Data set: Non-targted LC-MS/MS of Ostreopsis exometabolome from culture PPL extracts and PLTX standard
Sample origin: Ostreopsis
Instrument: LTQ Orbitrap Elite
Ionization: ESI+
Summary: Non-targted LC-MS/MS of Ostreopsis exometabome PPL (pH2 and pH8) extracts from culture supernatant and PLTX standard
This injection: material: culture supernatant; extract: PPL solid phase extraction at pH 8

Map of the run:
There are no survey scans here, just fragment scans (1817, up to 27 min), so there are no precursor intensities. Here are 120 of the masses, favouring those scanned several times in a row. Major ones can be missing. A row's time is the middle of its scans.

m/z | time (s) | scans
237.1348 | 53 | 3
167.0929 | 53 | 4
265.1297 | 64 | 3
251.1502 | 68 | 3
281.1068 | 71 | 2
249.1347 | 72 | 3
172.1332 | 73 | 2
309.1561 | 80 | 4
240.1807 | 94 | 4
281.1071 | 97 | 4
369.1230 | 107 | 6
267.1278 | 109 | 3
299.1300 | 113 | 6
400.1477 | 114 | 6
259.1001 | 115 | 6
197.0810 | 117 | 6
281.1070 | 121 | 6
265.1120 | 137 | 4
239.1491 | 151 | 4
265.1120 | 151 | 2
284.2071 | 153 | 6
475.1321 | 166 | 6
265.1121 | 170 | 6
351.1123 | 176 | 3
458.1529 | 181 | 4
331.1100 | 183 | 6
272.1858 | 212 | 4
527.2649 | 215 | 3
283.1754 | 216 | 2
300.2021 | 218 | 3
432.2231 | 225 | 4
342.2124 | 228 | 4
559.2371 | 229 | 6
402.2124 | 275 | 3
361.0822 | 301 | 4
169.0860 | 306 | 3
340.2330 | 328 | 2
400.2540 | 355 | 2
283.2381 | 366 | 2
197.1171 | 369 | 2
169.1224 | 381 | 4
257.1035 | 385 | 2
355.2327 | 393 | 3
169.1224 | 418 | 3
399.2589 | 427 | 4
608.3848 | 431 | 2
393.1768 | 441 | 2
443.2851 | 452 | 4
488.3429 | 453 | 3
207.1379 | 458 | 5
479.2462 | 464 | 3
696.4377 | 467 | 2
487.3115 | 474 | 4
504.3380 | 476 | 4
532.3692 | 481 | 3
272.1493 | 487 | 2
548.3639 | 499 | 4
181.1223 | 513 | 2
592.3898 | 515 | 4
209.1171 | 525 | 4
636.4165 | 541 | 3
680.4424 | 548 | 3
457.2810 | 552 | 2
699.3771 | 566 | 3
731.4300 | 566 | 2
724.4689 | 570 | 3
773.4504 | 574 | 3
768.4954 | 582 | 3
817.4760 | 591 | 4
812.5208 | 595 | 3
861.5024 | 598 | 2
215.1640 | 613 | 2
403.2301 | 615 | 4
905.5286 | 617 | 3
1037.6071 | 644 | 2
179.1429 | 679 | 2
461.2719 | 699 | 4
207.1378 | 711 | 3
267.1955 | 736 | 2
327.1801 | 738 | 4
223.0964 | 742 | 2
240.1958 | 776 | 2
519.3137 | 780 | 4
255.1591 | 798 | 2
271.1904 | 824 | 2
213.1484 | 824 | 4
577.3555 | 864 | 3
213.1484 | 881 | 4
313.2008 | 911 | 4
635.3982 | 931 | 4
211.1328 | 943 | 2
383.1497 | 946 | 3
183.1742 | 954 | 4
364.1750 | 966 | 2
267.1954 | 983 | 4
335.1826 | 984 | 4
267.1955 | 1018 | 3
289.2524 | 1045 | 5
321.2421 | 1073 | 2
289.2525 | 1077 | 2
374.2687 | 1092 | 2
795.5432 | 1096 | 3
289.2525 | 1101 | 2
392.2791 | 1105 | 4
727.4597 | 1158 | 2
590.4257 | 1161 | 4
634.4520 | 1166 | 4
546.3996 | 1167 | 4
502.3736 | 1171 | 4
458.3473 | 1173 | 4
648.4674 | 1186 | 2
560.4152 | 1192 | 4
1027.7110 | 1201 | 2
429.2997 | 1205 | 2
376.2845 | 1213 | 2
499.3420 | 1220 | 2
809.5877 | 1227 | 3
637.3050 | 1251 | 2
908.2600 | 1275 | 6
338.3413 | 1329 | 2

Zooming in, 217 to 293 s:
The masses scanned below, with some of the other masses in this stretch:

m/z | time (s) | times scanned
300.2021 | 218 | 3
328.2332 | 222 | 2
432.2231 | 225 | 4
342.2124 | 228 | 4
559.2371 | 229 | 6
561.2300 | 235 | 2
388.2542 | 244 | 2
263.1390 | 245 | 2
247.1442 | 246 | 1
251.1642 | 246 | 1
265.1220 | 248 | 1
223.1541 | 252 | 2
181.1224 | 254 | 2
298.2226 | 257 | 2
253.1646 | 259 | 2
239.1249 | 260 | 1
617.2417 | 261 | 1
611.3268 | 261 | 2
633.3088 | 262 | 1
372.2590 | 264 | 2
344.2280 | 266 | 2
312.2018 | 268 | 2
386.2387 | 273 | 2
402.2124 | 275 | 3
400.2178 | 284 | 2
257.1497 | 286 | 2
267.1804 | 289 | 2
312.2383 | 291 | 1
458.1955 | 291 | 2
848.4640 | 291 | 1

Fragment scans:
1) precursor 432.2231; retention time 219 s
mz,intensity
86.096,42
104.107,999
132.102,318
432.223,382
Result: Precursor ion composition C20H34NO9+; no structure assigned.
Assigned peaks: m/z 86.096 C5H12N+ | m/z 104.107 C5H14NO+ | m/z 132.102 C6H14NO2+ | m/z 432.223 precursor

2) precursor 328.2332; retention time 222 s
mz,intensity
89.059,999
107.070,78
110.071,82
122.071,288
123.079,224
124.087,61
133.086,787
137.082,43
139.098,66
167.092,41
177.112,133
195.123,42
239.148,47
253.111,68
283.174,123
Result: Ion C14H34NO7+, likely [M+NH4]+ of C14H30O7; structure open. Confidence 0.91. Likely class: Organooxygen compounds.
Possible structures for C14H30O7 [M+NH4]+ (probability): 0.48 CCOCCOCCOCCOCCOCCOCCO | 0.03 CCC(O)COCCOCCOCCOCCOCCO | 0.49 not listed
Assigned peaks: m/z 89.059 C4H9O2+ | m/z 107.070 C4H11O3+ | m/z 133.086 C6H13O3+ | m/z 177.112 C8H17O4+ | m/z 195.123 C8H19O5+ | m/z 239.148 C10H23O6+ (C4H11NO lost) | m/z 283.174 C12H27O7+ (C2H7N lost)

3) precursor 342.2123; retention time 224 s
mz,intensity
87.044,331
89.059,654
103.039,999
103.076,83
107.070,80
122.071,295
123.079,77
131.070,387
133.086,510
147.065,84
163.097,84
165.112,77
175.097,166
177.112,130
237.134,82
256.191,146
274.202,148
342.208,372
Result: Ion C14H32NO8+, likely [M+NH4]+ of C14H28O8; structure open. Confidence 0.95.
Possible structures for C14H28O8 [M+NH4]+ (probability): 0.50 CCOC(=O)COCCOCCOCCOCCOCCO | 0.50 not listed
Assigned peaks: m/z 87.044 C4H7O2+ | m/z 89.059 C4H9O2+ | m/z 103.039 C4H7O3+ | m/z 103.076 C5H11O2+ | m/z 107.070 C4H11O3+ | m/z 123.079 C8H11O+ | m/z 131.070 C6H11O3+ | m/z 133.086 C6H13O3+ | m/z 147.065 C6H11O4+ | m/z 163.097 C7H15O4+ | m/z 165.112 C7H17O4+ | m/z 175.097 C8H15O4+ | m/z 177.112 C8H17O4+ | m/z 342.208 precursor

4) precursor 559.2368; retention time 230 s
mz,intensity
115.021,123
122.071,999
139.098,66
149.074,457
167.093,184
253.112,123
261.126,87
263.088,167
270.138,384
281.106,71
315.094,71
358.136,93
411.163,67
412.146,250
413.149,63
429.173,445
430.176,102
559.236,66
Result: Ion C23H39N6O6S2+, likely [M+H]+ of C23H38N6O6S2; structure open. Confidence 0.83.
Possible structures for C23H38N6O6S2 [M+H]+ (probability): 0.10 CC(=C(CCO)SSCCNC(=O)CCNC(=O)C(O)C(C)(C)CO)N(C=O)Cc1cnc(C)nc1N (in silico) | 0.90 not listed
Assigned peaks: m/z 115.021 C5H7OS+ | m/z 122.071 C6H8N3+ | m/z 139.098 C6H11N4+ | m/z 149.074 C5H13N2OS+ | m/z 167.093 C7H11N4O+ | m/z 253.112 C11H17N4OS+ | m/z 270.138 C11H20N5OS+ | m/z 315.094 C12H19N4O2S2+ | m/z 358.136 C14H24N5O2S2+ | m/z 412.146 C17H26N5O3S2+ | m/z 429.173 C17H29N6O3S2+ | m/z 559.236 precursor

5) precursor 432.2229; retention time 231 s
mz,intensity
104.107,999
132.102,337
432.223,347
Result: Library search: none. Tentative formulas, best first: C20H34NO9+ 0.73. Low-mass fragments fit 132.102 C6H14NO2+, 104.107 C5H14NO+. Often a marker: 104.107 (choline); isomers are possible.

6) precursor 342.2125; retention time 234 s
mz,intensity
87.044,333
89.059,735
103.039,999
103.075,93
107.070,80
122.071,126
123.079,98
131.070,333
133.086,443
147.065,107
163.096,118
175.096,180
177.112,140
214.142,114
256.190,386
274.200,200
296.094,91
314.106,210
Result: Ion C14H32NO8+, likely [M+NH4]+ of C14H28O8; structure open. Confidence 0.95.
Possible structures for C14H28O8 [M+NH4]+ (probability): 0.50 CCOC(=O)COCCOCCOCCOCCOCCO | 0.50 not listed
Assigned peaks: m/z 87.044 C4H7O2+ | m/z 89.059 C4H9O2+ | m/z 103.039 C4H7O3+ | m/z 103.075 C5H11O2+ | m/z 107.070 C4H11O3+ | m/z 131.070 C6H11O3+ | m/z 133.086 C6H13O3+ | m/z 147.065 C6H11O4+ | m/z 163.096 C7H15O4+ | m/z 175.096 C8H15O4+ | m/z 177.112 C8H17O4+

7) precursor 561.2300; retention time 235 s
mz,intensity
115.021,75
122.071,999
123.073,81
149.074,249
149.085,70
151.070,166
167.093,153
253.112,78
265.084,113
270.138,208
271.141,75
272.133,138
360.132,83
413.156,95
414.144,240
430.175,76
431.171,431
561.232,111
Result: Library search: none. Formula: undetermined. Low-mass fragments fit 167.093 C7H11N4O+, 122.071 C6H8N3+.

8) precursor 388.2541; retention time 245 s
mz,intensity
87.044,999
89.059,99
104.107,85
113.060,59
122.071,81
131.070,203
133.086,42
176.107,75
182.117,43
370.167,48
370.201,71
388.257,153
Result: [M+NH4]+ of C16H34O9; best candidate, uncertain: Octaethylene glycol, OCCOCCOCCOCCOCCOCCOCCOCCO. Confidence 0.61.
Possible structures for C16H34O9 [M+NH4]+ (probability): 0.61 Octaethylene glycol, OCCOCCOCCOCCOCCOCCOCCOCCO | 0.39 not listed
Assigned peaks: m/z 87.044 C4H7O2+ | m/z 89.059 C4H9O2+ | m/z 113.060 C6H9O2+ | m/z 131.070 C6H11O3+ | m/z 133.086 C6H13O3+ | m/z 176.107 C11H14NO+ | m/z 182.117 C10H16NO2+ | m/z 388.257 precursor

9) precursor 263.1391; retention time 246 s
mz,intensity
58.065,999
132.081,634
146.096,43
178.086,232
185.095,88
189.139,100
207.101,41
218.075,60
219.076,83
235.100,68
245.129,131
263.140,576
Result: The ion is C14H19N2O3+. Confidence 0.98.
Assigned peaks: m/z 58.065 C3H8N+ | m/z 132.081 C9H10N+ | m/z 146.096 C10H12N+ | m/z 178.086 C10H12NO2+ (C4H7NO lost) | m/z 189.139 C12H17N2+ (C2H2O3 lost) | m/z 207.101 C12H15O3+ (C2H4N2 lost) | m/z 219.076 C11H11N2O3+ (C3H8 lost) | m/z 263.140 precursor

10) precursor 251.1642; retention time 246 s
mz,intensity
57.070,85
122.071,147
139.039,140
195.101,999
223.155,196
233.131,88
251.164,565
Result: Tentatively 3,5-Di-Tert-Butyl-4-Hydroxybenzoic Acid, CC(C)(C)c1cc(C(=O)O)cc(C(C)(C)C)c1O or a related isomer (C15H22O3, [M+H]+). Confidence 0.53. Likely class: Benzene and substituted derivatives.
Possible structures for C15H22O3 [M+H]+ (probability): 0.27 3,5-Di-Tert-Butyl-4-Hydroxybenzoic Acid, CC(C)(C)c1cc(C(=O)O)cc(C(C)(C)C)c1O | 0.73 not listed
Assigned peaks: m/z 57.070 C4H9+ | m/z 139.039 C7H7O3+ | m/z 195.101 C11H15O3+ (C4H8 lost) | m/z 251.164 precursor

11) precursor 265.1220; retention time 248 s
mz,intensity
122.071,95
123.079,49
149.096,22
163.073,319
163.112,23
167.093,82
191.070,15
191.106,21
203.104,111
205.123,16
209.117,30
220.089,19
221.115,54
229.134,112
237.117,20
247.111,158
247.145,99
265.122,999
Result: Tentative composition C10H21N2O4S+. The call may need more than this one scan.

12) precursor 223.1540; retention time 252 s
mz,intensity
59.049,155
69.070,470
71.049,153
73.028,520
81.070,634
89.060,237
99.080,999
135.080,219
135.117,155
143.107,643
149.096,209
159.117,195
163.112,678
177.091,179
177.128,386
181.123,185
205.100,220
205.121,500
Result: Ion C10H23O5+, likely [M+H]+ of C10H22O5; structure open. Confidence 0.85.
Assigned peaks: m/z 59.049 C3H7O+ | m/z 69.070 C5H9+ | m/z 71.049 C4H7O+ | m/z 73.028 C3H5O2+ | m/z 81.070 C6H9+ | m/z 89.060 C4H9O2+ | m/z 99.080 C6H11O+ | m/z 135.080 C9H11O+ | m/z 143.107 C8H15O2+

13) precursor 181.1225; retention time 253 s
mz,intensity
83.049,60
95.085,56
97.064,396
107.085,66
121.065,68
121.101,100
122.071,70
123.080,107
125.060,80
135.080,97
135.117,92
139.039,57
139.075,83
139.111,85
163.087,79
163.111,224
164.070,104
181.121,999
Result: The ion is C11H17O2+. Confidence 1.00.
Assigned peaks: m/z 83.049 C5H7O+ (C6H10O lost) | m/z 95.085 C7H11+ (C4H6O2 lost) | m/z 97.064 C6H9O+ (C5H8O lost) | m/z 107.085 C8H11+ (C3H6O2 lost) | m/z 121.065 C8H9O+ (C3H8O lost) | m/z 121.101 C9H13+ (C2H4O2 lost) | m/z 123.080 C8H11O+ (C3H6O lost) | m/z 125.060 C7H9O2+ (C4H8 lost) | m/z 135.080 C9H11O+ (C2H6O lost) | m/z 135.117 C10H15+ (CH2O2 lost) | m/z 139.075 C8H11O2+ (C3H6 lost) | m/z 139.111 C9H15O+ (C2H2O lost) | m/z 163.111 C11H15O+ (H2O lost) | m/z 181.121 precursor

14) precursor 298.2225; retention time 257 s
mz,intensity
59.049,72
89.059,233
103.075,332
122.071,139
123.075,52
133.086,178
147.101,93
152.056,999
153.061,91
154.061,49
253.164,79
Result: The ion is C13H32NO6+. A better scan would help confirm this.

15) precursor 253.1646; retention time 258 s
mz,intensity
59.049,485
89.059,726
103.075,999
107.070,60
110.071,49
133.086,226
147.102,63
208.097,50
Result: Formula C11H24O6, ion [M+H]+. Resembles 2,5,8,11,14-Pentaoxahexadecan-16-ol (COCCOCCOCCOCCOCCO) but not peak for peak; possibly an isomer.
Assigned peaks: m/z 59.049 C3H7O+ | m/z 89.059 C4H9O2+ | m/z 103.075 C5H11O2+ | m/z 133.086 C6H13O3+ | m/z 147.102 C7H15O3+

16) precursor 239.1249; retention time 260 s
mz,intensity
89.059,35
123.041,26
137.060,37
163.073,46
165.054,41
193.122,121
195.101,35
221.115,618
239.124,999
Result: Ion C11H20NaO4+, likely [M+Na]+ of C11H20O4; structure open. Confidence 0.76.
Assigned peaks: m/z 89.059 C4H9O2+ | m/z 123.041 C5H8NaO2+ | m/z 137.060 C8H9O2+ | m/z 163.073 C8H12NaO2+ (C3H8O2 lost) | m/z 221.115 C11H18NaO3+ (H2O lost) | m/z 239.124 precursor

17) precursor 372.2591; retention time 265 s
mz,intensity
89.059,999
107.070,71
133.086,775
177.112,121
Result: Ion C16H38NO8+, likely [M+NH4]+ of C16H34O8; structure open. Confidence 0.99. Likely class: Organooxygen compounds.
Assigned peaks: m/z 89.059 C4H9O2+ | m/z 107.070 C4H11O3+ | m/z 133.086 C6H13O3+ | m/z 177.112 C8H17O4+

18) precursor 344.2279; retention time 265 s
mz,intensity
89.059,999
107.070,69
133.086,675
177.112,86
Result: Best structure, with high confidence: heptaethylene glycol, OCCOCCOCCOCCOCCOCCOCCO (C14H30O8, [M+NH4]+). Confidence 0.95.
Possible structures for C14H30O8 [M+NH4]+ (probability): 0.95 heptaethylene glycol, OCCOCCOCCOCCOCCOCCOCCO | 0.05 not listed
Assigned peaks: m/z 89.059 C4H9O2+ | m/z 107.070 C4H11O3+ | m/z 133.086 C6H13O3+ | m/z 177.112 C8H17O4+

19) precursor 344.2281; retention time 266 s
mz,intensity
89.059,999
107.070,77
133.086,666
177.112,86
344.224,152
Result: Best structure, with high confidence: heptaethylene glycol, OCCOCCOCCOCCOCCOCCOCCO (C14H30O8, [M+NH4]+). Confidence 0.95.
Possible structures for C14H30O8 [M+NH4]+ (probability): 0.95 heptaethylene glycol, OCCOCCOCCOCCOCCOCCOCCO | 0.05 not listed
Assigned peaks: m/z 89.059 C4H9O2+ | m/z 107.070 C4H11O3+ | m/z 133.086 C6H13O3+ | m/z 177.112 C8H17O4+ | m/z 344.224 precursor

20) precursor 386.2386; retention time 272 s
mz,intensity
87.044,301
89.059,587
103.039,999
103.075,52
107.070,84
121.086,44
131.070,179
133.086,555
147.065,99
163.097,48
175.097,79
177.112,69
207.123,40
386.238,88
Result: Ion C16H36NO9+, likely [M+NH4]+ of C16H32O9; structure open. Confidence 0.98. Likely class: Carboxylic acids and derivatives.
Possible structures for C16H32O9 [M+NH4]+ (probability): 0.47 CCOC(=O)COCCOCCOCCOCCOCCOCCO | 0.04 COC(=O)CCOCCOCCOCCOCCOCCOCCO | 0.03 OCCOCCOCCOC=COCCOCCOCCOCCO (in silico) | 0.46 not listed
Assigned peaks: m/z 87.044 C4H7O2+ | m/z 89.059 C4H9O2+ | m/z 103.039 C4H7O3+ | m/z 103.075 C5H11O2+ | m/z 107.070 C4H11O3+ | m/z 121.086 C5H13O3+ | m/z 131.070 C6H11O3+ | m/z 133.086 C6H13O3+ | m/z 147.065 C6H11O4+ | m/z 163.097 C7H15O4+ | m/z 175.097 C8H15O4+ | m/z 177.112 C8H17O4+ | m/z 207.123 C9H19O5+ | m/z 386.238 precursor

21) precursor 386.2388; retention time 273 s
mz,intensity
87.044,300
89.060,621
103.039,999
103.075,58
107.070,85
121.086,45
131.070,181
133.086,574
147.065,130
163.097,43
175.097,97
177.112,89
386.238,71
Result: Ion C16H36NO9+, likely [M+NH4]+ of C16H32O9; structure open. Confidence 0.98.
Possible structures for C16H32O9 [M+NH4]+ (probability): 0.47 CCOC(=O)COCCOCCOCCOCCOCCOCCO | 0.04 COC(=O)CCOCCOCCOCCOCCOCCOCCO | 0.03 OCCOCCOCCOC=COCCOCCOCCOCCO (in silico) | 0.46 not listed
Assigned peaks: m/z 87.044 C4H7O2+ | m/z 89.060 C4H9O2+ | m/z 103.039 C4H7O3+ | m/z 103.075 C5H11O2+ | m/z 107.070 C4H11O3+ | m/z 121.086 C5H13O3+ | m/z 131.070 C6H11O3+ | m/z 133.086 C6H13O3+ | m/z 147.065 C6H11O4+ | m/z 163.097 C7H15O4+ | m/z 175.097 C8H15O4+ | m/z 177.112 C8H17O4+ | m/z 386.238 precursor

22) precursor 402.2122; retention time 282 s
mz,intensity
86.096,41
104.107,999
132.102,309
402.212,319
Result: Level 4: C19H32NO8+.

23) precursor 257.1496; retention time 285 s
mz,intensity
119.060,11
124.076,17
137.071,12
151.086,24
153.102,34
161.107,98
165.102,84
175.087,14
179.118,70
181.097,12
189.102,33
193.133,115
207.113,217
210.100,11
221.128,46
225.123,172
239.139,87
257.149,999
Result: Ion C12H21N2O4+, likely [M+H]+ of C12H20N2O4; structure open. Confidence 0.99.
Assigned peaks: m/z 119.060 C7H7N2+ | m/z 124.076 C7H10NO+ | m/z 137.071 C7H9N2O+ | m/z 151.086 C8H11N2O+ | m/z 153.102 C8H13N2O+ | m/z 161.107 C10H13N2+ | m/z 165.102 C9H13N2O+ (C3H8O3 lost) | m/z 175.087 C10H11N2O+ | m/z 179.118 C10H15N2O+ (C2H6O3 lost) | m/z 181.097 C9H13N2O2+ (C3H8O2 lost) | m/z 189.102 C11H13N2O+ | m/z 193.133 C11H17N2O+ (CH2O2 + H2O lost) | m/z 207.113 C11H15N2O2+ | m/z 221.128 C12H17N2O2+ (2 H2O lost) | m/z 225.123 C11H17N2O3+ (CH4O lost) | m/z 239.139 C12H19N2O3+ (H2O lost) | m/z 257.149 precursor

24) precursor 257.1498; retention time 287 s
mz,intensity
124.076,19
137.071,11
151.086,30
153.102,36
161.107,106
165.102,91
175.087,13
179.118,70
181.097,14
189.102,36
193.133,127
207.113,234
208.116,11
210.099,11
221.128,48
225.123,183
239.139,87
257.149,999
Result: Ion C12H21N2O4+, likely [M+H]+ of C12H20N2O4; structure open. Confidence 0.99.
Assigned peaks: m/z 124.076 C7H10NO+ | m/z 137.071 C7H9N2O+ | m/z 151.086 C8H11N2O+ | m/z 153.102 C8H13N2O+ | m/z 161.107 C10H13N2+ | m/z 165.102 C9H13N2O+ (C3H8O3 lost) | m/z 175.087 C10H11N2O+ | m/z 179.118 C10H15N2O+ (C2H6O3 lost) | m/z 181.097 C9H13N2O2+ (C3H8O2 lost) | m/z 189.102 C11H13N2O+ | m/z 193.133 C11H17N2O+ (CH2O2 + H2O lost) | m/z 207.113 C11H15N2O2+ | m/z 221.128 C12H17N2O2+ (2 H2O lost) | m/z 225.123 C11H17N2O3+ (CH4O lost) | m/z 239.139 C12H19N2O3+ (H2O lost) | m/z 257.149 precursor

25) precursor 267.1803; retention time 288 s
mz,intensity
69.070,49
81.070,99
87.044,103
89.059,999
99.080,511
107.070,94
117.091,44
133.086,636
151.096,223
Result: Ion C12H27O6+, likely [M+H]+ of C12H26O6; structure open. Confidence 0.98.
Assigned peaks: m/z 69.070 C5H9+ | m/z 81.070 C6H9+ | m/z 87.044 C4H7O2+ | m/z 89.059 C4H9O2+ | m/z 99.080 C6H11O+ | m/z 107.070 C4H11O3+ | m/z 117.091 C6H13O2+ | m/z 133.086 C6H13O3+ | m/z 151.096 C6H15O4+

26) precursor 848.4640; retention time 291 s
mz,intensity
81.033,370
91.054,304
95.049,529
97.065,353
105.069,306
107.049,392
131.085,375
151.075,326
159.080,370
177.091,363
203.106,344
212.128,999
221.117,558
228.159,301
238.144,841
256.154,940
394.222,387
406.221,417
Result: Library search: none. Formula: undetermined. Low-mass fragments fit 151.075 C9H11O2+, 131.085 C10H11+, 107.049 C7H7O+, 105.069 C8H9+, 97.065 C6H9O+, 95.049 C6H7O+, 91.054 C7H7+, 81.033 C5H5O+. Often a marker: 91.054 (benzyl or tropylium); isomers are possible.

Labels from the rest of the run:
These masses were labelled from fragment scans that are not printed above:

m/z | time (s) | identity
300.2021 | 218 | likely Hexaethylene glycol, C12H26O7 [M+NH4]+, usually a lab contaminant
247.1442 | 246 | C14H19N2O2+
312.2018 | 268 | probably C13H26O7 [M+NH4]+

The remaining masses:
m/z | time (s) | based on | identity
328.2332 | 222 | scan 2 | probably C14H30O7 [M+NH4]+
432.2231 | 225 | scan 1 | C20H34NO9+
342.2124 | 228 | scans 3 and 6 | probably C14H28O8 [M+NH4]+
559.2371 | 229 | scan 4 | probably C23H38N6O6S2 [M+H]+
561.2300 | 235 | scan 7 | no label
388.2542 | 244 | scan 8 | tentatively Octaethylene glycol, C16H34O9 [M+NH4]+, usually a lab contaminant
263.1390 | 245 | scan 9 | C14H19N2O3+
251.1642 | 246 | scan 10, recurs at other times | tentatively 3,5-Di-Tert-Butyl-4-Hydroxybenzoic Acid or an isomer, C15H22O3 [M+H]+, usually a lab contaminant (perhaps background, or a peak's tail)
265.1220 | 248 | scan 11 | tentatively C10H21N2O4S+
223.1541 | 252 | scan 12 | probably C10H22O5 [M+H]+, in a PEG-type series, so probably a contaminant
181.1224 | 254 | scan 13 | C11H17O2+
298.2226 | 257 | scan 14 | probably C13H32NO6+
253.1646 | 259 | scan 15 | tentatively 2,5,8,11,14-Pentaoxahexadecan-16-ol or an isomer, C11H24O6 [M+H]+, usually a lab contaminant
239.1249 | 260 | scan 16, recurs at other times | probably C11H20O4 [M+Na]+ (perhaps background, or a peak's tail)
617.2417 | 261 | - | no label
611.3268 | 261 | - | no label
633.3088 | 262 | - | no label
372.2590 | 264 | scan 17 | probably C16H34O8 [M+NH4]+
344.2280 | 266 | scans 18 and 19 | heptaethylene glycol, C14H30O8 [M+NH4]+, usually a lab contaminant
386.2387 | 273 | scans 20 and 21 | probably C16H32O9 [M+NH4]+
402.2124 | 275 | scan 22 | C19H32NO8+
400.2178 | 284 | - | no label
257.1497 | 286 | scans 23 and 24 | probably C12H20N2O4 [M+H]+
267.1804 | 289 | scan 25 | probably C12H26O6 [M+H]+, in a PEG-type series, so probably a contaminant
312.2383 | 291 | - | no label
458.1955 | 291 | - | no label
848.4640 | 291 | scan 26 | no label